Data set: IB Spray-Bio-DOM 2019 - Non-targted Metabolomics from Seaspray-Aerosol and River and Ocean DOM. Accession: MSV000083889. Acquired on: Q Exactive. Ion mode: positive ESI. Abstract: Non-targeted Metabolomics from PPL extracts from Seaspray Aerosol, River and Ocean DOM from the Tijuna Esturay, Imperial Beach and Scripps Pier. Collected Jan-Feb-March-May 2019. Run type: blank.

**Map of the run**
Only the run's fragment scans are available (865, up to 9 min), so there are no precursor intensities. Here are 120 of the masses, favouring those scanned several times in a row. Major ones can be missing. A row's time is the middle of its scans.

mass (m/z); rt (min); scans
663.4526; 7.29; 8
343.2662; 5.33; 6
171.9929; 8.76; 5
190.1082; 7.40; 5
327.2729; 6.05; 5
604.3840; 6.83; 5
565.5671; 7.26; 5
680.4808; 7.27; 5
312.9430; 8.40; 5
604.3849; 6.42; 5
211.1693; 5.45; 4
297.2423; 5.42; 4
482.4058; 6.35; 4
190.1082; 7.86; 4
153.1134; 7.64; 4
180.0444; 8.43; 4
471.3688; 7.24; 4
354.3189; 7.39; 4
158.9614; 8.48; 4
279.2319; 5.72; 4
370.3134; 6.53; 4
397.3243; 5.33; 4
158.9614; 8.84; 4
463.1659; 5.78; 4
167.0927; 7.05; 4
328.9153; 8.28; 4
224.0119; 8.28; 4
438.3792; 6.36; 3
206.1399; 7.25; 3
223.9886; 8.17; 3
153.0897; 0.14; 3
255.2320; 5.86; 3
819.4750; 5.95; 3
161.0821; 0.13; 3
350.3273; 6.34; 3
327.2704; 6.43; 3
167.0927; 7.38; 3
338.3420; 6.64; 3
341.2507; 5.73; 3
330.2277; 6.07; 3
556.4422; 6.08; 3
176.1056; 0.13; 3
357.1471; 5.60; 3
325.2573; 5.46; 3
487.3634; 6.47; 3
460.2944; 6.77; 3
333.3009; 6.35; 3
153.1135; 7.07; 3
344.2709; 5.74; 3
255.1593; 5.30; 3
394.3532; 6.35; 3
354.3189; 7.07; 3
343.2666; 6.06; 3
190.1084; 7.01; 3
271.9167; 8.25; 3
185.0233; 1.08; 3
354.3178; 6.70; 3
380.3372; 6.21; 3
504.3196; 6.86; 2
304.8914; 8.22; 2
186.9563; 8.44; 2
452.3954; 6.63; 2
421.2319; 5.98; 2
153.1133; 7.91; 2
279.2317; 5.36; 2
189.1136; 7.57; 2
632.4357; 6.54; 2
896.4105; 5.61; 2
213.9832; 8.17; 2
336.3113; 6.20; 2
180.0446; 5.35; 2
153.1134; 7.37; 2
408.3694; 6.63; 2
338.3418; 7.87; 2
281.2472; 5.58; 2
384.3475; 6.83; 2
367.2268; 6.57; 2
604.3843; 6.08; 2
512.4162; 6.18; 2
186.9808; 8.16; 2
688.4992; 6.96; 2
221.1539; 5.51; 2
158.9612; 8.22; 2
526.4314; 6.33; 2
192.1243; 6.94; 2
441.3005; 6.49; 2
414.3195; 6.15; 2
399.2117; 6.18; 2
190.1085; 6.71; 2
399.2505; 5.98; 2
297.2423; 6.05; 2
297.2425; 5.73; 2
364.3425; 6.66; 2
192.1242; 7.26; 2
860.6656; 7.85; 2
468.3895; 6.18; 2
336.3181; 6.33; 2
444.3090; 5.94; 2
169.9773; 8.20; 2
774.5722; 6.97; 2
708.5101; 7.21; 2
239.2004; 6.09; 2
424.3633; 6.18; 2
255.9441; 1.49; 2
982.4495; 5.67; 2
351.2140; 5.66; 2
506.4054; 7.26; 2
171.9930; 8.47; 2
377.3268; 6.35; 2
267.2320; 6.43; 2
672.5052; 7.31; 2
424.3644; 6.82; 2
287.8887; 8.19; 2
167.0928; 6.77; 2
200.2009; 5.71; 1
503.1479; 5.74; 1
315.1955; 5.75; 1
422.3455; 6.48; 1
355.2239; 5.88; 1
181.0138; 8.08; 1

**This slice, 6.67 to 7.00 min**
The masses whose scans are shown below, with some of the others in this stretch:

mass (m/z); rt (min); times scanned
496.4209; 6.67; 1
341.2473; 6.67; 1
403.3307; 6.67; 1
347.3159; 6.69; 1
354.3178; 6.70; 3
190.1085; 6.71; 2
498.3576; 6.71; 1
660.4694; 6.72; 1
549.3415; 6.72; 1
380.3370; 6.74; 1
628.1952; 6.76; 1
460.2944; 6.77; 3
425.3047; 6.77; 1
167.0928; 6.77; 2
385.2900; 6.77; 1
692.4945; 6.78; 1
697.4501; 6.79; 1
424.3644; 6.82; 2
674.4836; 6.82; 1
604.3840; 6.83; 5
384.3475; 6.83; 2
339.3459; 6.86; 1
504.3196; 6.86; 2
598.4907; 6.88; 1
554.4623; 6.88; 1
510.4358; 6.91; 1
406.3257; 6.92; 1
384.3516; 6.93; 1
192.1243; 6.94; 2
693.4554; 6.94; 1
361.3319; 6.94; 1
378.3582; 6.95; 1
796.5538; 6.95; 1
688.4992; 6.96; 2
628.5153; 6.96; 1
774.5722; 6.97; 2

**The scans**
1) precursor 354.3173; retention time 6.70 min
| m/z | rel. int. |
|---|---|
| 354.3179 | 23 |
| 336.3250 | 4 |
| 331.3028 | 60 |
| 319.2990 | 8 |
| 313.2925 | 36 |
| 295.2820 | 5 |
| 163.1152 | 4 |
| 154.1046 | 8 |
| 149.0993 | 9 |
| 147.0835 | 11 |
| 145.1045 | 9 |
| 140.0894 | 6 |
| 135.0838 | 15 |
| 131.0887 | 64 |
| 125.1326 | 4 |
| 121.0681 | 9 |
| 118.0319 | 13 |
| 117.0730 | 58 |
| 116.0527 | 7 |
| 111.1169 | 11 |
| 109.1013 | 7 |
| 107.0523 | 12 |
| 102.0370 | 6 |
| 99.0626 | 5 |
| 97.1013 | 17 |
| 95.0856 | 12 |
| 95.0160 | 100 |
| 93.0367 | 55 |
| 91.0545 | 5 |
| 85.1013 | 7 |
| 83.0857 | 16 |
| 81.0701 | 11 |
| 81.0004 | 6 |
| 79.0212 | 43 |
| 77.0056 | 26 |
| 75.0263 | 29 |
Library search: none. No formula scored well. Low-mass fragments fit 111.1169 C8H15+, 109.1013 C8H13+, 97.1013 C7H13+, 95.0856 C7H11+, 85.1013 C6H13+, 83.0857 C6H11+, 81.0701 C6H9+.

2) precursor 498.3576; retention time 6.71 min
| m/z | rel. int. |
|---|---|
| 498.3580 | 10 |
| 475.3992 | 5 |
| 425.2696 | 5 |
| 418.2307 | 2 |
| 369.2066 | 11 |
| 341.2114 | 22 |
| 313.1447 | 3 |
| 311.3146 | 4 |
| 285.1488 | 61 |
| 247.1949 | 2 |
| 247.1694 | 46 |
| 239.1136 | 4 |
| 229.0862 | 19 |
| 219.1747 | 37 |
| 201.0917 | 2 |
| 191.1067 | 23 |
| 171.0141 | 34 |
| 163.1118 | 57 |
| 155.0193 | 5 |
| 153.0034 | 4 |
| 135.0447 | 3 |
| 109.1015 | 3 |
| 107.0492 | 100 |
Tentative composition C31H48NO4+. Estimated probability 0.65.
Annotated peaks: 107.0492 C7H7O+; 163.1118 C11H15O+; 191.1067 C12H15O2+; 219.1747 C15H23O+; 229.0862 C14H13O3+; 247.1694 C16H23O2+; 285.1488 C18H21O3+; 341.2114 C22H29O3+; 369.2066 C23H29O4+; 425.2696 C27H37O4+ loss of C4H11N; 498.3580 C31H48NO4+ precursor

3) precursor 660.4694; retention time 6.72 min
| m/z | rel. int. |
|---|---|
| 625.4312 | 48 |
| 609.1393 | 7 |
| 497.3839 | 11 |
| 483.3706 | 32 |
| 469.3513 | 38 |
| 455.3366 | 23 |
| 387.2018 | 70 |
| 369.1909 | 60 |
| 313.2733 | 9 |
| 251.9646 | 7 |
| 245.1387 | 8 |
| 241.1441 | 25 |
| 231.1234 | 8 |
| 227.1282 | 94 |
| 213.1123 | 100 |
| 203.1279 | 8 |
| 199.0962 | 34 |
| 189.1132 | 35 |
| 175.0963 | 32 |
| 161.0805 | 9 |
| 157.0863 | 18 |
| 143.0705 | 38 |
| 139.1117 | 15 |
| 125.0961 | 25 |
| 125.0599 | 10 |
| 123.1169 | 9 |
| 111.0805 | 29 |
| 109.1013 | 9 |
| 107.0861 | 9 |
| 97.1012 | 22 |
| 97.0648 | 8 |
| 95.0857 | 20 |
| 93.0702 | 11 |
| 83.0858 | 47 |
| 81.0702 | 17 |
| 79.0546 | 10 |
Tentative composition C35H66NO10+.
Annotated peaks: 79.0546 C6H7+; 81.0702 C6H9+; 83.0858 C6H11+; 93.0702 C7H9+; 95.0857 C7H11+; 97.0648 C6H9O+; 97.1012 C7H13+; 107.0861 C8H11+; 109.1013 C8H13+; 111.0805 C7H11O+; 123.1169 C9H15+; 125.0599 C7H9O2+; 125.0961 C8H13O+; 139.1117 C9H15O+; 143.0705 C7H11O3+; 157.0863 C8H13O3+; 161.0805 C7H13O4+; 175.0963 C8H15O4+; 189.1132 C9H17O4+; 199.0962 C10H15O4+; 203.1279 C10H19O4+; 213.1123 C11H17O4+; 227.1282 C12H19O4+; 231.1234 C11H19O5+; 241.1441 C13H21O4+; 245.1387 C12H21O5+; 313.2733 C19H37O3+; 387.2018 C19H31O8+; 455.3366 C26H47O6+; 469.3513 C27H49O6+; 497.3839 C29H53O6+; 625.4312 C35H61O9+ loss of H2O + NH3

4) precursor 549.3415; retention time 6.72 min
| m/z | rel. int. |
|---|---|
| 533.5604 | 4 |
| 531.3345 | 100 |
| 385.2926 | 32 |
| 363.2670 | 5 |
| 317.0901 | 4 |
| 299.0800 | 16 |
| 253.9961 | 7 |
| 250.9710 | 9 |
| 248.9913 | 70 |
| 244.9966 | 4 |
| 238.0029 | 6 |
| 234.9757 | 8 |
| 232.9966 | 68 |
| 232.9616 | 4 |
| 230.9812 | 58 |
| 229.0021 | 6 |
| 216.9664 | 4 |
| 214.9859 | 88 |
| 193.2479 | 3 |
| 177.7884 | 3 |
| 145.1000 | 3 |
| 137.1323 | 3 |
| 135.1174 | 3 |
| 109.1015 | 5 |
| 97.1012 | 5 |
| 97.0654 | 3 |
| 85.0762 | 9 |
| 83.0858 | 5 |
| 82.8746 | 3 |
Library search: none. No formula scored well. Low-mass fragments fit 97.1012 C7H13+, 85.0762 C4H9N2+, 83.0858 C6H11+.

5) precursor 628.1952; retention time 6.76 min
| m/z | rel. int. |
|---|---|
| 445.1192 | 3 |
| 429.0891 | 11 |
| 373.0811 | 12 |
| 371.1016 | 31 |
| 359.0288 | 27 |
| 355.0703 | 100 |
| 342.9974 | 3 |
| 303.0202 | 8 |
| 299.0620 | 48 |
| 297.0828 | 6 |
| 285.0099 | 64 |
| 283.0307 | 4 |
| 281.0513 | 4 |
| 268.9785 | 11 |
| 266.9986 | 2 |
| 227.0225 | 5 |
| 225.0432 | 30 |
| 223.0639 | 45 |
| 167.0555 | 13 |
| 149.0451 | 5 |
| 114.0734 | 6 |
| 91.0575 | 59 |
Likely siloxane background ion. Estimated probability 0.95.

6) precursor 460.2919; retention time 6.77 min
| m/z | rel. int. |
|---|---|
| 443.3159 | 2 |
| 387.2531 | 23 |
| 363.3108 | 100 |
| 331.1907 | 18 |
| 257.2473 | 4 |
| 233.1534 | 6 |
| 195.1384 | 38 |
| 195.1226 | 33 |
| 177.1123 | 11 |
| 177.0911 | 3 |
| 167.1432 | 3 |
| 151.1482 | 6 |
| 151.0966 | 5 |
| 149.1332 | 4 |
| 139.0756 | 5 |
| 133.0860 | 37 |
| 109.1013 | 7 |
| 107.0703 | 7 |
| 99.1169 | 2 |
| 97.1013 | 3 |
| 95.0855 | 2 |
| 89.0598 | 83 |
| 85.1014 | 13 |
[M+NH4]+ of C20H42O8S; probably CCCCCCCCCCCCOCCOCCOCCOCCOS(=O)(=O)O or a near isomer. Estimated probability 0.73. Likely class: Organic sulfuric acids and derivatives.
Annotated peaks: 85.1014 C6H13+; 89.0598 C4H9O2+; 107.0703 C4H11O3+; 109.1013 C8H13+; 133.0860 C6H13O3+; 139.0756 C8H11O2+; 151.0966 C6H15O4+; 151.1482 C11H19+; 177.1123 C8H17O4+; 195.1226 C8H19O5+; 195.1384 C12H19O2+; 233.1534 C15H21O2+; 363.3108 C20H43O5+ loss of H3NO3S

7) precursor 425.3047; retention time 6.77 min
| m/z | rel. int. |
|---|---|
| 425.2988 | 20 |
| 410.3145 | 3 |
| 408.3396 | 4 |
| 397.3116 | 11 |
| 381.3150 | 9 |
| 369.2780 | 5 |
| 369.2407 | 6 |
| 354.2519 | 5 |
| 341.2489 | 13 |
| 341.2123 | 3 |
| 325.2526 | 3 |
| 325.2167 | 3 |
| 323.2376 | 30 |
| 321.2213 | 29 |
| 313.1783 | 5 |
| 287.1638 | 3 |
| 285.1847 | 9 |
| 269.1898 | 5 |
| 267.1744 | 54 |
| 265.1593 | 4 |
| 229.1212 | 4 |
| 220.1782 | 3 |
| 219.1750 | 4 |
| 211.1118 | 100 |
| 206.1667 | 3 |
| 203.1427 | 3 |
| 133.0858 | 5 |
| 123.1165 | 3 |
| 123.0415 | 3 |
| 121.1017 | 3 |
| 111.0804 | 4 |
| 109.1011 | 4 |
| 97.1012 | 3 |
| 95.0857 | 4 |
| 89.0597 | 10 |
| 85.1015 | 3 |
Tentative composition C28H41O3+. Estimated probability 0.83.
Annotated peaks: 95.0857 C7H11+; 109.1011 C8H13+; 211.1118 C15H15O+; 265.1593 C19H21O+; 267.1744 C19H23O+; 269.1898 C19H25O+; 285.1847 C19H25O2+; 321.2213 C23H29O+; 323.2376 C23H31O+; 341.2489 C23H33O2+ loss of C5H8O; 369.2780 C25H37O2+ loss of C3H4O; 381.3150 C27H41O+ loss of CO2; 397.3116 C27H41O2+ loss of CO

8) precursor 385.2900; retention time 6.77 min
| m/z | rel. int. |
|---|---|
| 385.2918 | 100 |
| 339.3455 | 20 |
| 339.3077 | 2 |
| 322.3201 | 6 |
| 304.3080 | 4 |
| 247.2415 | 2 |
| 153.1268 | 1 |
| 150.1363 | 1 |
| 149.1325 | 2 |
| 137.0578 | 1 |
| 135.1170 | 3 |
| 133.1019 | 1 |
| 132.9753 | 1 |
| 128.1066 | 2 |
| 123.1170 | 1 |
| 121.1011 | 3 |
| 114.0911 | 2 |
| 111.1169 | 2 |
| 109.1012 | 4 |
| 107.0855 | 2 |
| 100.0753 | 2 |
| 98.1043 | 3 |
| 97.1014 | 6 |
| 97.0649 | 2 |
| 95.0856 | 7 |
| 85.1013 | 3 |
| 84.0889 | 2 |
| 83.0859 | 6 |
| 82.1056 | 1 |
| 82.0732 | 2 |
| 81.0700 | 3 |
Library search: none. No formula scored well. Low-mass fragments fit 149.1325 C11H17+, 135.1170 C10H15+, 123.1170 C9H15+, 121.1011 C9H13+, 114.0911 C6H12NO+, 111.1169 C8H15+, 109.1012 C8H13+, 107.0855 C8H11+, 100.0753 C5H10NO+, 97.1014 C7H13+, 97.0649 C6H9O+, 95.0856 C7H11+, 85.1013 C6H13+, 83.0859 C6H11+, 81.0700 C6H9+.

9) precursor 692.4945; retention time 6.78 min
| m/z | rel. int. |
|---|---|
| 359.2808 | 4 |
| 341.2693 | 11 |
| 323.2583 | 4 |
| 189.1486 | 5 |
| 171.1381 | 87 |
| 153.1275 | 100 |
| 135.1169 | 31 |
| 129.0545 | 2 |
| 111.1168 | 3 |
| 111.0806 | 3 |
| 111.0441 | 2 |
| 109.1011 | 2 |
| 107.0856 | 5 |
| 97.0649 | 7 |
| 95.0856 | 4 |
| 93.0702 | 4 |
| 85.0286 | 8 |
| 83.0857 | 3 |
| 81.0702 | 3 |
Likely formula C36H66O11 ([M+NH4]+, ion C36H70NO11+). Estimated probability 0.99.
Annotated peaks: 85.0286 C4H5O2+; 97.0649 C6H9O+; 107.0856 C8H11+; 135.1169 C10H15+; 153.1275 C10H17O+; 171.1381 C10H19O2+; 189.1486 C10H21O3+; 323.2583 C20H35O3+; 341.2693 C20H37O4+
Candidates for C36H66O11 [M+NH4]+, with the chance of each: CCCCCCCC(CC(=O)O)OC(=O)CC(CCCCCCC)OC(=O)CC(CCCCCCC)OC1OC(C)C(O)C(O)C1O (in silico): 15%; something else: 85%

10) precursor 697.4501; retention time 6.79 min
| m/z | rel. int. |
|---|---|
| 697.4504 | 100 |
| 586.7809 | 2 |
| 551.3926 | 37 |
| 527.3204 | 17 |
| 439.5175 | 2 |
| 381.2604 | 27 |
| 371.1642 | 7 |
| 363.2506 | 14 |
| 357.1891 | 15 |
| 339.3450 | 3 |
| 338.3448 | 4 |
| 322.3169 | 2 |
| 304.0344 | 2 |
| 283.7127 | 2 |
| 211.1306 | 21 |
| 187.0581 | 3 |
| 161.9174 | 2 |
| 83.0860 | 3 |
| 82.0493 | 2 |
Appears at about the same time as scan 9, and together they fit one molecule, C36H66O11, as [M+NH4]+ there and [M+Na]+ here. So this ion is probably C36H66NaO11+.
Annotated peaks: 83.0860 C6H11+; 187.0581 C6H12NaO5+; 211.1306 C10H20NaO3+; 357.1891 C16H30NaO7+; 363.2506 C20H36NaO4+; 381.2604 C20H38NaO5+; 551.3926 C30H56NaO7+; 697.4504 C36H66NaO11+ precursor

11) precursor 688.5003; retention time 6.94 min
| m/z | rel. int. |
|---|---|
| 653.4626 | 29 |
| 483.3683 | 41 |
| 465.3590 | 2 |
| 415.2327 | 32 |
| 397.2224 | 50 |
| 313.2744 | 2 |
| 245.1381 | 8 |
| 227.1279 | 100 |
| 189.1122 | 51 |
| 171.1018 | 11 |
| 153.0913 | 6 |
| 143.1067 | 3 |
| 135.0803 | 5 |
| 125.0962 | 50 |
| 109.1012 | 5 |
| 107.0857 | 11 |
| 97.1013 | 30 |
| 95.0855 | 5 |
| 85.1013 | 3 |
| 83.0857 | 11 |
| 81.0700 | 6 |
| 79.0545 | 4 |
Tentative composition C37H70NO10+.
Annotated peaks: 81.0700 C6H9+; 83.0857 C6H11+; 95.0855 C7H11+; 97.1013 C7H13+; 107.0857 C8H11+; 109.1012 C8H13+; 125.0962 C8H13O+; 135.0803 C9H11O+; 153.0913 C9H13O2+; 171.1018 C9H15O3+; 189.1122 C9H17O4+; 227.1279 C12H19O4+; 245.1381 C12H21O5+; 415.2327 C21H35O8+; 483.3683 C28H51O6+; 653.4626 C37H65O9+ loss of H2O + NH3

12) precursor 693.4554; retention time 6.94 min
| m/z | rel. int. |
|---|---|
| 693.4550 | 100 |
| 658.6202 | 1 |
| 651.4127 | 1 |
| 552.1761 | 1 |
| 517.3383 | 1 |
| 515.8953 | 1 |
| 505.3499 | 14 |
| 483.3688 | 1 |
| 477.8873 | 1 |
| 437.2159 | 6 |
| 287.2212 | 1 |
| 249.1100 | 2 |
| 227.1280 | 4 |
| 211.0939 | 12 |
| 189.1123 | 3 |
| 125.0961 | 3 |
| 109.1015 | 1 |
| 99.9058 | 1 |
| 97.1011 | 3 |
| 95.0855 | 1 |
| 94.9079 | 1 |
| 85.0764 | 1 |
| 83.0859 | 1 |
Tentative composition C37H66NaO10+.
Annotated peaks: 83.0859 C6H11+; 95.0855 C7H11+; 97.1011 C7H13+; 109.1015 C8H13+; 125.0961 C8H13O+; 189.1123 C9H17O4+; 211.0939 C9H16NaO4+; 227.1280 C12H19O4+; 249.1100 C12H18NaO4+; 287.2212 C16H31O4+; 437.2159 C21H34NaO8+; 483.3688 C28H51O6+; 505.3499 C28H50NaO6+; 517.3383 C27H49O9+; 693.4550 C37H66NaO10+ precursor

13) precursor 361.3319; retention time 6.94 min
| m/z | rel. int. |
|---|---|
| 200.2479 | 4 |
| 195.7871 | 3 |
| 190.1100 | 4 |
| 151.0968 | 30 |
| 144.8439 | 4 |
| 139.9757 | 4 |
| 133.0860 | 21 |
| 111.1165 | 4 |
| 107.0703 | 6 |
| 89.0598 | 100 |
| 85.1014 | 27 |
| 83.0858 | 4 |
Composition C21H45O4+; not identified further. Estimated probability 1.00. Likely class: Organooxygen compounds.
Annotated peaks: 83.0858 C6H11+; 85.1014 C6H13+; 107.0703 C4H11O3+; 111.1165 C8H15+; 151.0968 C6H15O4+

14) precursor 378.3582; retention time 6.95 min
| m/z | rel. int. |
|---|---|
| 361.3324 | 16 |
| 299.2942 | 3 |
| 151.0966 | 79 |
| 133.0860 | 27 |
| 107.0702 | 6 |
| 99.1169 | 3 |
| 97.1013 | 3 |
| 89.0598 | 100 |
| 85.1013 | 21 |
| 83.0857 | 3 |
Tentatively 2-[2-(2-pentadecoxyethoxy)ethoxy]ethanol, CCCCCCCCCCCCCCCOCCOCCOCCO or a related isomer (C21H44O4, [M+NH4]+). Estimated probability 0.66. Likely class: Organooxygen compounds.
Annotated peaks: 85.1013 C6H13+; 107.0702 C4H11O3+; 151.0966 C6H15O4+; 361.3324 C21H45O4+ loss of NH3

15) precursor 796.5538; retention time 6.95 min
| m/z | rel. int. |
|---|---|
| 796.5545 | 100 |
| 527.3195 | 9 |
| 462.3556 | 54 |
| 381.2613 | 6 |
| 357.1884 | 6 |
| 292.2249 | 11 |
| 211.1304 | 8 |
Tentatively Rhizoleucinoside, CCCCCCCC(CC(=O)NC(CO)CC(C)C)OC(=O)CC(CCCCCCC)OC(=O)CC(CCCCCCC)OC1OC(C)C(O)C(O)C1O or a related isomer (C42H79NO11, [M+Na]+). Estimated probability 0.68. Likely class: Fatty Acyls.
Annotated peaks: 211.1304 C10H20NaO3+; 292.2249 C16H31NNaO2+; 357.1884 C16H30NaO7+; 381.2613 C20H38NaO5+; 462.3556 C26H49NNaO4+; 527.3195 C26H48NaO9+; 796.5545 C42H79NNaO11+ precursor

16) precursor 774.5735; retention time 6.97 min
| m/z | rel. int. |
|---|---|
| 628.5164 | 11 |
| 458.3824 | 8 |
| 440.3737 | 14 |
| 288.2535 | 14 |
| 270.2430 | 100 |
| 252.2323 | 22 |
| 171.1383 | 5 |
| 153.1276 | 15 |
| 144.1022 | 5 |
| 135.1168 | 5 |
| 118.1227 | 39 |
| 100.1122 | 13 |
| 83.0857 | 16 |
Appears at about the same time as scan 15, and the two masses fit one molecule, C42H79NO11, as [M+Na]+ there and [M+H]+ here. Tentatively Rhizoleucinoside, CCCCCCCC(CC(=O)NC(CO)CC(C)C)OC(=O)CC(CCCCCCC)OC(=O)CC(CCCCCCC)OC1OC(C)C(O)C(O)C1O or a related isomer (C42H79NO11, [M+H]+). Estimated probability 0.53. Likely class: Fatty Acyls.
Annotated peaks: 83.0857 C6H11+; 100.1122 C6H14N+; 118.1227 C6H16NO+; 135.1168 C10H15+; 144.1022 C7H14NO2+; 153.1276 C10H17O+; 171.1383 C10H19O2+; 252.2323 C16H30NO+; 270.2430 C16H32NO2+; 288.2535 C16H34NO3+; 440.3737 C26H50NO4+; 628.5164 C36H70NO7+

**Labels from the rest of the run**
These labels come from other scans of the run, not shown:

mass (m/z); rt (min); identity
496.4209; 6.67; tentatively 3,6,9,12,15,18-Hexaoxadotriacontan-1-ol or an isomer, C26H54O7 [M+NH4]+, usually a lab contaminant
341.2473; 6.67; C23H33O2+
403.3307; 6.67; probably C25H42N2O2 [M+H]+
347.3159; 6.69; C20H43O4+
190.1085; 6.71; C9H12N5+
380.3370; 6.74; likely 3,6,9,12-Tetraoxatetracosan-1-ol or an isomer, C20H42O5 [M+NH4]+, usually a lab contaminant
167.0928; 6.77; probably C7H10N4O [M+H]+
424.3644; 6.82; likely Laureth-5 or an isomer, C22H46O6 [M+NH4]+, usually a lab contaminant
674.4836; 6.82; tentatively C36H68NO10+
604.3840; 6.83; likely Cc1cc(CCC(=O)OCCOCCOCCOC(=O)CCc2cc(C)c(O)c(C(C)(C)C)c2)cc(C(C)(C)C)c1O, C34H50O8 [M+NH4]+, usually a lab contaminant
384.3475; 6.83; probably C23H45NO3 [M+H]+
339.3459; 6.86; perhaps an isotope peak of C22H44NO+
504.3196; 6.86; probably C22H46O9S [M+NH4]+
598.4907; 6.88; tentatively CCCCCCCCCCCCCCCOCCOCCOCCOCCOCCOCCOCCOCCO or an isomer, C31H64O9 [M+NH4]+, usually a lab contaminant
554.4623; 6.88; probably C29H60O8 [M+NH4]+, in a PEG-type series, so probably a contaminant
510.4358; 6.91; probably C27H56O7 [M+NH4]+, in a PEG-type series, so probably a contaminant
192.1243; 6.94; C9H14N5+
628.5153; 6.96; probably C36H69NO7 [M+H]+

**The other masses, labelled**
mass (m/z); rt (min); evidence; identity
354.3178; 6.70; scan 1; unassigned
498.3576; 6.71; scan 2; tentatively C31H48NO4+
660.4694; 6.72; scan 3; tentatively C35H66NO10+
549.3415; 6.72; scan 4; unassigned
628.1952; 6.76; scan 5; probably a siloxane background ion
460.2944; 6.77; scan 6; likely CCCCCCCCCCCCOCCOCCOCCOCCOS(=O)(=O)O or an isomer, C20H42O8S [M+NH4]+, usually a lab contaminant
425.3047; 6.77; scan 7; tentatively C28H41O3+
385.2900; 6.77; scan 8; unassigned
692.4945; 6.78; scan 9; probably C36H66O11 [M+NH4]+
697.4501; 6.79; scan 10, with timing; probably [M+Na]+ of the molecule that gives 692.4945 (C36H66O11)
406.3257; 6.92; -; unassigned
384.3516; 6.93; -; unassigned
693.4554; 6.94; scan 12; tentatively C37H66NaO10+
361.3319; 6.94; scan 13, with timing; probably [M+H]+ of the molecule that gives 378.3582 (tentatively 2-[2-(2-pentadecoxyethoxy)ethoxy]ethanol or an isomer), usually a lab contaminant
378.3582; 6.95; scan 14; tentatively 2-[2-(2-pentadecoxyethoxy)ethoxy]ethanol or an isomer, C21H44O4 [M+NH4]+, usually a lab contaminant
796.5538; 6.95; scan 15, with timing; probably [M+Na]+ of the molecule that gives 774.5722 (tentatively Rhizoleucinoside or an isomer)
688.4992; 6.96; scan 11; tentatively C37H70NO10+
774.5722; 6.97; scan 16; tentatively Rhizoleucinoside or an isomer, C42H79NO11 [M+H]+

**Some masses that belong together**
- At 6.78 min, 2 masses probably come from one molecule, C36H66O11: 692.4945 [M+NH4]+ and 697.4501 [M+Na]+.
- At 6.95 min, 2 masses probably come from one molecule, tentatively 2-[2-(2-pentadecoxyethoxy)ethoxy]ethanol or an isomer (C21H44O4), usually a lab contaminant: 378.3582 [M+NH4]+ and 361.3319 [M+H]+.
- At 6.97 min, 2 masses probably come from one molecule, tentatively Rhizoleucinoside or an isomer (C42H79NO11): 774.5722 [M+H]+ and 796.5538 [M+Na]+.